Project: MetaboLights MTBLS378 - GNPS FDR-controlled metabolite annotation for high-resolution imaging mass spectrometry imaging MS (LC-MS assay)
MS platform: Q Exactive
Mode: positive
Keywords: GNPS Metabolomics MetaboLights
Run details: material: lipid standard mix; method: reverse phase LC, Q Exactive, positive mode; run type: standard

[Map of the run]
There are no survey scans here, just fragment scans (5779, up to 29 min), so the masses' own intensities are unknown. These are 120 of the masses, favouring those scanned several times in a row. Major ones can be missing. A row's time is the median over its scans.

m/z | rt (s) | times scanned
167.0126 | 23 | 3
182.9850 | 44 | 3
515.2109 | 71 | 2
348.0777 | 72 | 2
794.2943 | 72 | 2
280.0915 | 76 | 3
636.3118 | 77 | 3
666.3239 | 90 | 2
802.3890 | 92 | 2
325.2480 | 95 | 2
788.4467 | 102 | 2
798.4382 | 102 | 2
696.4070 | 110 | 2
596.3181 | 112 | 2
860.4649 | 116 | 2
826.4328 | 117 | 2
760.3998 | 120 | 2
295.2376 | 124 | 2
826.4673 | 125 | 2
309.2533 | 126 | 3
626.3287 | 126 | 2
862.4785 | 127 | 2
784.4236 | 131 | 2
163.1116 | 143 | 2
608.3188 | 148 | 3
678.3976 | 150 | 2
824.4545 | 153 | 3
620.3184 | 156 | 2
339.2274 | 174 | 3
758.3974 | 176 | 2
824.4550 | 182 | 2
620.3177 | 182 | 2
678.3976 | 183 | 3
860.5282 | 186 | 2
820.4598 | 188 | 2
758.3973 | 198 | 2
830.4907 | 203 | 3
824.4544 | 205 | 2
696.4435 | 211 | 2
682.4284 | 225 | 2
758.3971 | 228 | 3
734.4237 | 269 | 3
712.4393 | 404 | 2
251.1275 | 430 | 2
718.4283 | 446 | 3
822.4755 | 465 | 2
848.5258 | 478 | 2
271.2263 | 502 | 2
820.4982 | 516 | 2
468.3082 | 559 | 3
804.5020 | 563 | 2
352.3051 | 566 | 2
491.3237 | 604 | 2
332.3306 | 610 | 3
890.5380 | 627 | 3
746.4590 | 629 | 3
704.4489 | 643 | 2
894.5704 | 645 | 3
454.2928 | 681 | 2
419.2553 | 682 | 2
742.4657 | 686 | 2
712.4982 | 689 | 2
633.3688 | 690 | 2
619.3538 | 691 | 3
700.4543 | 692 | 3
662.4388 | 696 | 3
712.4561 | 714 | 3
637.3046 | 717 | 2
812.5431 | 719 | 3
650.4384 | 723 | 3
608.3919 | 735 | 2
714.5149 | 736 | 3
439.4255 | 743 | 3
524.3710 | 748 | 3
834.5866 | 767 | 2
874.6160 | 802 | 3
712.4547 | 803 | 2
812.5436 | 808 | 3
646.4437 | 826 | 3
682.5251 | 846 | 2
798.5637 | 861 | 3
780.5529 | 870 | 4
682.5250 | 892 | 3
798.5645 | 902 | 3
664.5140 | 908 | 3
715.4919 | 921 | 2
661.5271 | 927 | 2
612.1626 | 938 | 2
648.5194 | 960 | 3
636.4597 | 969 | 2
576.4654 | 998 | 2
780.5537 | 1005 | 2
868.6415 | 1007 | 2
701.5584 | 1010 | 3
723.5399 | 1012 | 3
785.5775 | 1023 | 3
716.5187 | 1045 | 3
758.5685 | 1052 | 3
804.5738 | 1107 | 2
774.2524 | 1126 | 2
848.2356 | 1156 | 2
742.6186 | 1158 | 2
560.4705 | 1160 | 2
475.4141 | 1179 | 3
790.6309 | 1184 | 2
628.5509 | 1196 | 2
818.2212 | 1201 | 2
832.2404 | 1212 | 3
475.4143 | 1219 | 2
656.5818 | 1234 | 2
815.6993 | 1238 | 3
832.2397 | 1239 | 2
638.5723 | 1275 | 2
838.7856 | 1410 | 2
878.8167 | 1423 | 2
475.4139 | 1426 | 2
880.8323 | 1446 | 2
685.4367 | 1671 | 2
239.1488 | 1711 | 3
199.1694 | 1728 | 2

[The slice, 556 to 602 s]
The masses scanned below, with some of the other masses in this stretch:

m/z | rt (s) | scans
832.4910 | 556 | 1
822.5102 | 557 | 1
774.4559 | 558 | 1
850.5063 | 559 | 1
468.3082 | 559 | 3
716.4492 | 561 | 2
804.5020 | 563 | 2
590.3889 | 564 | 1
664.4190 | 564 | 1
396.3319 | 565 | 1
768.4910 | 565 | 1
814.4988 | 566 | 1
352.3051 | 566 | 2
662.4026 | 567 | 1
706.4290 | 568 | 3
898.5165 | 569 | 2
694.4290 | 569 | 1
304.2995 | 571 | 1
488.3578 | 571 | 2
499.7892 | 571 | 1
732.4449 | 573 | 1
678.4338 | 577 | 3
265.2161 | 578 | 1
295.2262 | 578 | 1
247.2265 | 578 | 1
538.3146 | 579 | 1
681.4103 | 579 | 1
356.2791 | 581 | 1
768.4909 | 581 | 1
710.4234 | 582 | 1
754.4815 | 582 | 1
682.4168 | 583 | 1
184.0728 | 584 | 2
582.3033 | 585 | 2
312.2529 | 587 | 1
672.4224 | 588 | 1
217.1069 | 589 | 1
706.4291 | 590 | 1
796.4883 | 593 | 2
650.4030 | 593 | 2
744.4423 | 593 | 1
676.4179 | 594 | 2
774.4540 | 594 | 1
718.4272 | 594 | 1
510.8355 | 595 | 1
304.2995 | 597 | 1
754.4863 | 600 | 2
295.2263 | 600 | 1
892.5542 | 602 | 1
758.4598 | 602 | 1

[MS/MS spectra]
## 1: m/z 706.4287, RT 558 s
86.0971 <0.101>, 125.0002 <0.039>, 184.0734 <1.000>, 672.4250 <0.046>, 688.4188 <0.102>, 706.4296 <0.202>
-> Tentative composition C35H65NO11P+.
Peaks: 86.0971 C5H12N+; 688.4188 C35H63NO10P+ (H2O lost); 706.4296 precursor

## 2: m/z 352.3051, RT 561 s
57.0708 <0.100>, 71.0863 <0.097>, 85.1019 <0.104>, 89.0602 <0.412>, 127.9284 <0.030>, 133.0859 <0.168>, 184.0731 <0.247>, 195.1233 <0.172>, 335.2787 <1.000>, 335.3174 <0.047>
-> C18H42NO5+; most likely C18H38O5 as [M+NH4]+. No structure assigned.

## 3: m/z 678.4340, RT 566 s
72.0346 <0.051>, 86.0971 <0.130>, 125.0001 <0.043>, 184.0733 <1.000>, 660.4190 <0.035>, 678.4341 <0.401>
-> Small ions: 86.0971 C5H12N+. Ranked ion formulas (unconfirmed): C34H65NO10P+ 0.67; C39H61NNaO7+ 0.19. The first would be C34H64NO10P as [M+H]+. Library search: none.

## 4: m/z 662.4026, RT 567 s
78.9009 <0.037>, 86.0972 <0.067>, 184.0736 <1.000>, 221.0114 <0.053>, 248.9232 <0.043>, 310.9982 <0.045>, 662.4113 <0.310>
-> Tentative composition C33H61NO10P+. (p = 0.71).
Peaks: 86.0972 C5H12N+; 662.4113 precursor

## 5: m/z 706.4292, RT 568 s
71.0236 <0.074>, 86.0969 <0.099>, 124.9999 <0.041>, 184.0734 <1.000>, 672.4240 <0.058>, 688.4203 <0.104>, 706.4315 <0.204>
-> Tentative composition C35H65NO11P+.
Peaks: 86.0969 C5H12N+; 688.4203 C35H63NO10P+ (H2O lost); 706.4315 precursor

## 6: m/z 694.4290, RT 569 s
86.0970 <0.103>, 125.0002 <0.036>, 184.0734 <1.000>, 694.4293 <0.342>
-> Small ions: 86.0970 C5H12N+. Ranked ion formulas (unconfirmed): C34H65NO11P+ 0.67; C39H61NNaO8+ 0.19. The first would be C34H64NO11P as [M+H]+. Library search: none.

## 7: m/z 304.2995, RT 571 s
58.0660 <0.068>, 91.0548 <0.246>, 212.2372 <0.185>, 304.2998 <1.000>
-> [M]+ of C21H38N: Benzododecinium, CCCCCCCCCCCC[N+](C)(C)Cc1ccccc1, or an isomer much like it. (p = 0.97).
Peaks: 58.0660 C3H8N+; 91.0548 C7H7+; 212.2372 C14H30N+ (C7H8 lost); 304.2998 precursor

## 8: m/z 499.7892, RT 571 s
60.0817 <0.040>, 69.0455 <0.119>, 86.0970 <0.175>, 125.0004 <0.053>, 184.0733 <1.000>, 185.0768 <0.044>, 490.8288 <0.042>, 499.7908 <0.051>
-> Small ions: 86.0970 C5H12N+, 69.0455 C3H5N2+. No formula scored well. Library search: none.

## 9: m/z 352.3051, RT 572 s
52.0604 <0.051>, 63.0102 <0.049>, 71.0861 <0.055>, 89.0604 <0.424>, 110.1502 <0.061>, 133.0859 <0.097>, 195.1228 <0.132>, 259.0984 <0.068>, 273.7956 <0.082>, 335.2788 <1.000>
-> Ion formula C18H42NO5+; adduct and structure open. This scan alone may not settle the call.

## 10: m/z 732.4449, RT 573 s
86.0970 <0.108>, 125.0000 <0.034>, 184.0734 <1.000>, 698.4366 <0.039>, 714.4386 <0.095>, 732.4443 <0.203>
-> Tentative composition C37H67NO11P+. (p = 0.65).
Peaks: 86.0970 C5H12N+; 714.4386 C37H65NO10P+ (H2O lost); 732.4443 precursor

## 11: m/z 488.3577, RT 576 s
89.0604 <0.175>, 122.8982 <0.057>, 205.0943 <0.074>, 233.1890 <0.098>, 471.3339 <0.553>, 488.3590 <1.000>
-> [M+NH4]+ of C26H46O7, probably CC(C)(C)CC(C)(C)c1ccc(OCCOCCOCCOCCOCCOCCO)cc1. This scan alone may not settle the call. (p = 0.72).
Structure candidates for C26H46O7 [M+NH4]+, most likely first: CC(C)(C)CC(C)(C)c1ccc(OCCOCCOCCOCCOCCOCCO)cc1: 72%; other: 28%
Peaks: 471.3339 C26H47O7+ (NH3 lost); 488.3590 precursor

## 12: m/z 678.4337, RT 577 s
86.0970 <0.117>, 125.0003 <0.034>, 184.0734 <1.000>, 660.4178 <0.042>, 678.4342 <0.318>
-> Small ions: 86.0970 C5H12N+. Ranked ion formulas (unconfirmed): C34H65NO10P+ 0.66; C39H61NNaO7+ 0.15. The first would be C34H64NO10P as [M+H]+. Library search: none.

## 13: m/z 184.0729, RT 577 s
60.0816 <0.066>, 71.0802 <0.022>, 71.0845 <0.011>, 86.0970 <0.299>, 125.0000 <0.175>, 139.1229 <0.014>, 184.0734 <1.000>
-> Ion formula C5H15NO4P+; adduct and structure open. (p = 1.00).
Structure candidates for C5H14NO4P [M]+, most likely first: Phosphocholine, C[N+](C)(C)CCOP(=O)([O-])O: 48%; other: 52%
Peaks: 60.0816 C3H10N+; 86.0970 C5H12N+ (H3PO4 lost)

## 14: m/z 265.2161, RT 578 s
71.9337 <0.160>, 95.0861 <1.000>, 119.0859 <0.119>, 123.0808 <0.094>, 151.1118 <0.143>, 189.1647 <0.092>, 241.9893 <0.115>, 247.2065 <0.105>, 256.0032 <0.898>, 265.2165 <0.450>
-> Ion formula C17H29O2+; adduct and structure open. (p = 0.98).
Structure candidates for C17H28O2 [M+H]+, most likely first: Guaiol acetate, CC(=O)OC(C)(C)C1CCC(C)C2=C(C1)C(C)CC2: 21%; beta-Caryophyllene alcohol acetate, CC(=O)OC12CCCC(C)(CCC3C1CC3(C)C)C2: 17%; CC(=O)OC1(C)CCC2C(C3C(C)CCC31)C2(C)C: 4%; other: 58%
Peaks: 95.0861 C7H11+; 119.0859 C9H11+; 123.0808 C8H11O+; 151.1118 C10H15O+; 189.1647 C14H21+ (C3H8O2 lost); 247.2065 C17H27O+ (H2O lost); 265.2165 precursor

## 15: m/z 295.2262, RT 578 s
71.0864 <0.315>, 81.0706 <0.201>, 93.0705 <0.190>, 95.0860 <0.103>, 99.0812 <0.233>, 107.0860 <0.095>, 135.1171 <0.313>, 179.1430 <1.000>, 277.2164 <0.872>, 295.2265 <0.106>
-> C18H31O3+; most likely C18H30O3 as [M+H]+. No structure assigned. (p = 0.91).
Peaks: 71.0864 C5H11+; 81.0706 C6H9+; 93.0705 C7H9+; 95.0860 C7H11+; 99.0812 C6H11O+; 107.0860 C8H11+; 135.1171 C10H15+; 179.1430 C12H19O+; 277.2164 C18H29O2+ (H2O lost); 295.2265 precursor

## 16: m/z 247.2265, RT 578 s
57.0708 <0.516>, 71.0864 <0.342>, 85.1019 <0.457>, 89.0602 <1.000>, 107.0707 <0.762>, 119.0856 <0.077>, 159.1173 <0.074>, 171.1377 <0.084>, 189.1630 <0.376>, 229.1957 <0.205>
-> [M+H]+ of C14H30O3; a weak lead is 2-(2-decoxyethoxy)ethanol, CCCCCCCCCCOCCOCCO or something close to it. (p = 0.67).
Peaks: 57.0708 C4H9+; 71.0864 C5H11+; 85.1019 C6H13+; 107.0707 C4H11O3+

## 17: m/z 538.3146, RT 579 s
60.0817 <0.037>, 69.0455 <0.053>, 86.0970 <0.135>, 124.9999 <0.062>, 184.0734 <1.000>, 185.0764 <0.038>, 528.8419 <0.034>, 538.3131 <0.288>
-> A weak lead: PC 17:1;O, C25H48NO9P, [M+H]+. (p = 0.54).
Peaks: 86.0970 C5H12N+; 538.3131 precursor

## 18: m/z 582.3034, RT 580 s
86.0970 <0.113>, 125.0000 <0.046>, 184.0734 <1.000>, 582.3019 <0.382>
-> Small ions: 86.0970 C5H12N+. Ranked ion formulas (unconfirmed): C31H45NNaO8+ 0.43. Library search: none.

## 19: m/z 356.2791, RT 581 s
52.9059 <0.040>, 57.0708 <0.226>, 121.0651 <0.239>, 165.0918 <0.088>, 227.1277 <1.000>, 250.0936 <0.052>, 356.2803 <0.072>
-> Ion formula C20H38NO4+; adduct and structure open.

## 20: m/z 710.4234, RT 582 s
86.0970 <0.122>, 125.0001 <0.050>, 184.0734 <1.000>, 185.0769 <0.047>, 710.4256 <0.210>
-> [M+H]+ of C34H64NO12P; a weak lead is CCCCCOC(=O)CCCCCCC(=O)OCC(COP(=O)([O-])OCC[N+](C)(C)C)OC(=O)CCCCCCC(=O)OCCCCC or something close to it. (p = 0.53). Likely class: Glycerophospholipids.
Structure candidates for C34H64NO12P [M+H]+, most likely first: CCCCCOC(=O)CCCCCCC(=O)OCC(COP(=O)([O-])OCC[N+](C)(C)C)OC(=O)CCCCCCC(=O)OCCCCC: 14%; CCCCCCCCOC(=O)CCCCCCCC(=O)OCC(COP(=O)([O-])OCC[N+](C)(C)C)OC(=O)CCCCCCCC(=O)O (in silico): 3%; other: 83%
Peaks: 86.0970 C5H12N+; 710.4256 precursor

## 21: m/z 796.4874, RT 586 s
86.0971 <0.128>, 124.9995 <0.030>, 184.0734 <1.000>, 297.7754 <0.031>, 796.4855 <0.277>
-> Tentative composition C44H72NNaO8P+. (p = 0.78). Likely class: Glycerophospholipids.
Peaks: 86.0971 C5H12N+; 796.4855 precursor

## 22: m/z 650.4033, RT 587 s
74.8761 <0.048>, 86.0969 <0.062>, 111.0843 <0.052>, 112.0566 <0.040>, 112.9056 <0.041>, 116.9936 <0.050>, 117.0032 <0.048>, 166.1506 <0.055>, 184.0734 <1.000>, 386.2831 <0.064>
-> Tentative composition C32H61NO10P+. (p = 0.81).
Peaks: 86.0969 C5H12N+; 386.2831 C21H41NO3P+

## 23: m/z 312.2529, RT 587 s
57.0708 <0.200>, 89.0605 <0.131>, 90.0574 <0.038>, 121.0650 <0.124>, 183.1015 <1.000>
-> [M+NH4]+ of C18H30O3, probably NP-40, CC(C)(C)CC(C)(C)c1ccc(OCCOCCO)cc1. (p = 0.81).
Structure candidates for C18H30O3 [M+NH4]+, most likely first: NP-40, CC(C)(C)CC(C)(C)c1ccc(OCCOCCO)cc1: 81%; other: 19%
Peaks: 57.0708 C4H9+ (*C(C)(C)C); 121.0650 C8H9O+; 183.1015 C10H15O3+ (*c1ccc(OCCOCCO)cc1)

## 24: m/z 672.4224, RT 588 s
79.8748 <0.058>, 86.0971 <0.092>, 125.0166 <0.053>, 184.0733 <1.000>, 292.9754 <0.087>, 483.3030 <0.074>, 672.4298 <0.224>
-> Tentative composition C35H63NO9P+. (p = 0.74). Likely class: Glycerophospholipids.
Peaks: 86.0971 C5H12N+; 672.4298 precursor

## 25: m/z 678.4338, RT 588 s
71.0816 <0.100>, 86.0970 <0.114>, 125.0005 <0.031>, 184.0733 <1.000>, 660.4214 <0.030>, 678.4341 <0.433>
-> Small ions: 86.0970 C5H12N+. Ranked ion formulas (unconfirmed): C34H65NO10P+ 0.74; C39H61NNaO7+ 0.12. The first would be C34H64NO10P as [M+H]+. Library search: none.

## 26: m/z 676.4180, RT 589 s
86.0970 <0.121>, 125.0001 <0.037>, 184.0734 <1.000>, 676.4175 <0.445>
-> Probably PC 26:3;O2, C34H62NO10P, as [M+H]+. (p = 0.87).
Peaks: 86.0970 C5H12N+; 676.4175 precursor

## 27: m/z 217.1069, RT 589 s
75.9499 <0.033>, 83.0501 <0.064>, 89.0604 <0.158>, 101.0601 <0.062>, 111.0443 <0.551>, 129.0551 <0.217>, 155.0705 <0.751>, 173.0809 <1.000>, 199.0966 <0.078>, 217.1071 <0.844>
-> [M+H]+ of C10H16O5; best candidate, uncertain: Lactone G (AA-DEG), O=C1CCCCC(=O)OCCOCCO1. (p = 0.62).
Structure candidates for C10H16O5 [M+H]+, most likely first: Lactone G (AA-DEG), O=C1CCCCC(=O)OCCOCCO1: 62%; other: 38%
Peaks: 83.0501 C5H7O+; 89.0604 C4H9O2+; 101.0601 C5H9O2+; 111.0443 C6H7O2+; 129.0551 C6H9O3+ (C4H8O2 lost); 155.0705 C8H11O3+ (C2H6O2 lost); 173.0809 C8H13O4+ (C2H4O lost); 199.0966 C10H15O4+ (H2O lost); 217.1071 precursor

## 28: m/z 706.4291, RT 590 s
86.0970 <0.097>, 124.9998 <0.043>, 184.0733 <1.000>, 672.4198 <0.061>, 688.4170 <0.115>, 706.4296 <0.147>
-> Tentative composition C35H65NO11P+.
Peaks: 86.0970 C5H12N+; 706.4296 precursor

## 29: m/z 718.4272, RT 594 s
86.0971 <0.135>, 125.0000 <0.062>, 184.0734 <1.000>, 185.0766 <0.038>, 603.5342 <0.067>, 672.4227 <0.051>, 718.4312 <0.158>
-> Probably PC 28:4;O3, C36H64NO11P, as [M+H]+. (p = 0.73).
Peaks: 86.0971 C5H12N+; 718.4312 precursor

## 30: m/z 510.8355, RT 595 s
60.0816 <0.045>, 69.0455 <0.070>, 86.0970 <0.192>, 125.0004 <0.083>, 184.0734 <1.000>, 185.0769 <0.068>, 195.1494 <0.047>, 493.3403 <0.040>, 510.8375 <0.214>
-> Small ions: 86.0970 C5H12N+, 69.0455 C3H5N2+. No formula scored well. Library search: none.

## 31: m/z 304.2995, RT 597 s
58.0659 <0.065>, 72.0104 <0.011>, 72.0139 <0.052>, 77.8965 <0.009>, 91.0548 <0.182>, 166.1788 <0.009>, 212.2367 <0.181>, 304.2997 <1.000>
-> [M]+ of C21H38N: Benzododecinium, CCCCCCCCCCCC[N+](C)(C)Cc1ccccc1, or an isomer much like it. (p = 0.92). Likely class: Benzene and substituted derivatives. This scan alone may not settle the call.
Peaks: 58.0659 C3H8N+; 91.0548 C7H7+; 304.2997 precursor

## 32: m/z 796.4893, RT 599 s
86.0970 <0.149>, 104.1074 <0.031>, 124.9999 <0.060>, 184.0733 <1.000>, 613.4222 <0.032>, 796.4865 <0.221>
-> Tentative composition C44H72NNaO8P+. (p = 0.78).
Peaks: 86.0970 C5H12N+; 796.4865 precursor

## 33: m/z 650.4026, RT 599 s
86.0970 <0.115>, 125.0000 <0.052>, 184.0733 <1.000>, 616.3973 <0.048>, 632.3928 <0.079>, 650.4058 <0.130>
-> Lipid PC 24:2;O2 (C32H61NO10P, [M]+); chains and positions are not fixed. (p = 0.94).
Peaks: 86.0970 C5H12N+; 632.3928 C32H59NO9P+ (H2O lost); 650.4058 precursor

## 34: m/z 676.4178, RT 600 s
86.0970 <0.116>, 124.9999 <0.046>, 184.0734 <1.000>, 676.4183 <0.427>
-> Probably PC 26:3;O2, C34H62NO10P, as [M+H]+. (p = 0.87).
Peaks: 86.0970 C5H12N+; 676.4183 precursor

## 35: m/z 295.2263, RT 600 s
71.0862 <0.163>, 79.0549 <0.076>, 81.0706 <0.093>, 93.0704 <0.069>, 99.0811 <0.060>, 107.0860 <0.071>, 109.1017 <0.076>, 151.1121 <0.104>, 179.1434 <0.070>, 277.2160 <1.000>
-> Ion formula C18H31O3+; adduct and structure open.

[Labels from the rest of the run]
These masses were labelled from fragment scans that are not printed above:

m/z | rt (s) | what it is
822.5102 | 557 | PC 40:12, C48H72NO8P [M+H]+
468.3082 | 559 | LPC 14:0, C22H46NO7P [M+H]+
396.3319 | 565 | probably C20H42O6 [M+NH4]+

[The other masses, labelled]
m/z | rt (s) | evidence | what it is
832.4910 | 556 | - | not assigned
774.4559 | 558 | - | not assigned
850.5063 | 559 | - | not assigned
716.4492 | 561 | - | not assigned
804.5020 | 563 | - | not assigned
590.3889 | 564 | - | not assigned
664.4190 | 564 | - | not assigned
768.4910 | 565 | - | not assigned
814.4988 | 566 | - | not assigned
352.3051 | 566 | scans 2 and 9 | probably C18H38O5 [M+NH4]+
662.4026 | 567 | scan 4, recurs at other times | tentatively C33H61NO10P+ (perhaps background, or a peak's tail)
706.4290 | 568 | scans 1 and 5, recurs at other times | tentatively C35H65NO11P+ (perhaps background, or a peak's tail)
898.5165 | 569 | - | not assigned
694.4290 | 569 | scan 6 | not assigned
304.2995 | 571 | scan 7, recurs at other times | Benzododecinium or an isomer, C21H38N [M]+, usually a lab contaminant (perhaps background, or a peak's tail)
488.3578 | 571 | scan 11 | likely CC(C)(C)CC(C)(C)c1ccc(OCCOCCOCCOCCOCCOCCO)cc1, C26H46O7 [M+NH4]+, usually a lab contaminant
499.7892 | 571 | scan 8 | not assigned
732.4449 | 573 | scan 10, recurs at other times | tentatively C37H67NO11P+ (perhaps background, or a peak's tail)
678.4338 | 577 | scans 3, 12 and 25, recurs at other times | not assigned (perhaps background, or a peak's tail)
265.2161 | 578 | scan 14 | C17H29O2+
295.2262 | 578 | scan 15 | probably C18H30O3 [M+H]+
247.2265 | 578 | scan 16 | tentatively 2-(2-decoxyethoxy)ethanol or an isomer, C14H30O3 [M+H]+, usually a lab contaminant
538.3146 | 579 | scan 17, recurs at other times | tentatively PC 17:1;O, C25H48NO9P [M+H]+ (perhaps background, or a peak's tail)
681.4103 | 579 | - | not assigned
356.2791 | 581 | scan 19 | probably C20H38NO4+
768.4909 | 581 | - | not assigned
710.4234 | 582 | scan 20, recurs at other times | tentatively CCCCCOC(=O)CCCCCCC(=O)OCC(COP(=O)([O-])OCC[N+](C)(C)C)OC(=O)CCCCCCC(=O)OCCCCC or an isomer, C34H64NO12P [M+H]+ (perhaps background, or a peak's tail)
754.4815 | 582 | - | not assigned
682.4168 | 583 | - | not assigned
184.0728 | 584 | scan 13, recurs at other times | C5H15NO4P+ (perhaps background, or a peak's tail)
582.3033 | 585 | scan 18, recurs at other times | not assigned (perhaps background, or a peak's tail)
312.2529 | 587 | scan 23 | likely NP-40, C18H30O3 [M+NH4]+, usually a lab contaminant
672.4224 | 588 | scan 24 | tentatively C35H63NO9P+
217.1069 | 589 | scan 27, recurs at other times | tentatively Lactone G (AA-DEG), C10H16O5 [M+H]+, usually a lab contaminant (perhaps background, or a peak's tail)
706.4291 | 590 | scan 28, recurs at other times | tentatively C35H65NO11P+ (perhaps background, or a peak's tail)
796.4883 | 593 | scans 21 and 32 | tentatively C44H72NNaO8P+
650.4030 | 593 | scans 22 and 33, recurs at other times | PC 24:2;O2, C32H61NO10P [M]+ (perhaps background, or a peak's tail)
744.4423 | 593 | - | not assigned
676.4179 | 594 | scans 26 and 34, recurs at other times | likely PC 26:3;O2, C34H62NO10P [M+H]+ (perhaps background, or a peak's tail)
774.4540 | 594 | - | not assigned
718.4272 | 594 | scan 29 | likely PC 28:4;O3, C36H64NO11P [M+H]+
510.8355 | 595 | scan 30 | not assigned
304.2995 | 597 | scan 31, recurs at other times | likely Benzododecinium or an isomer, C21H38N [M]+, usually a lab contaminant (perhaps background, or a peak's tail)
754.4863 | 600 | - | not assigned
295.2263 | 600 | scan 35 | probably C18H31O3+
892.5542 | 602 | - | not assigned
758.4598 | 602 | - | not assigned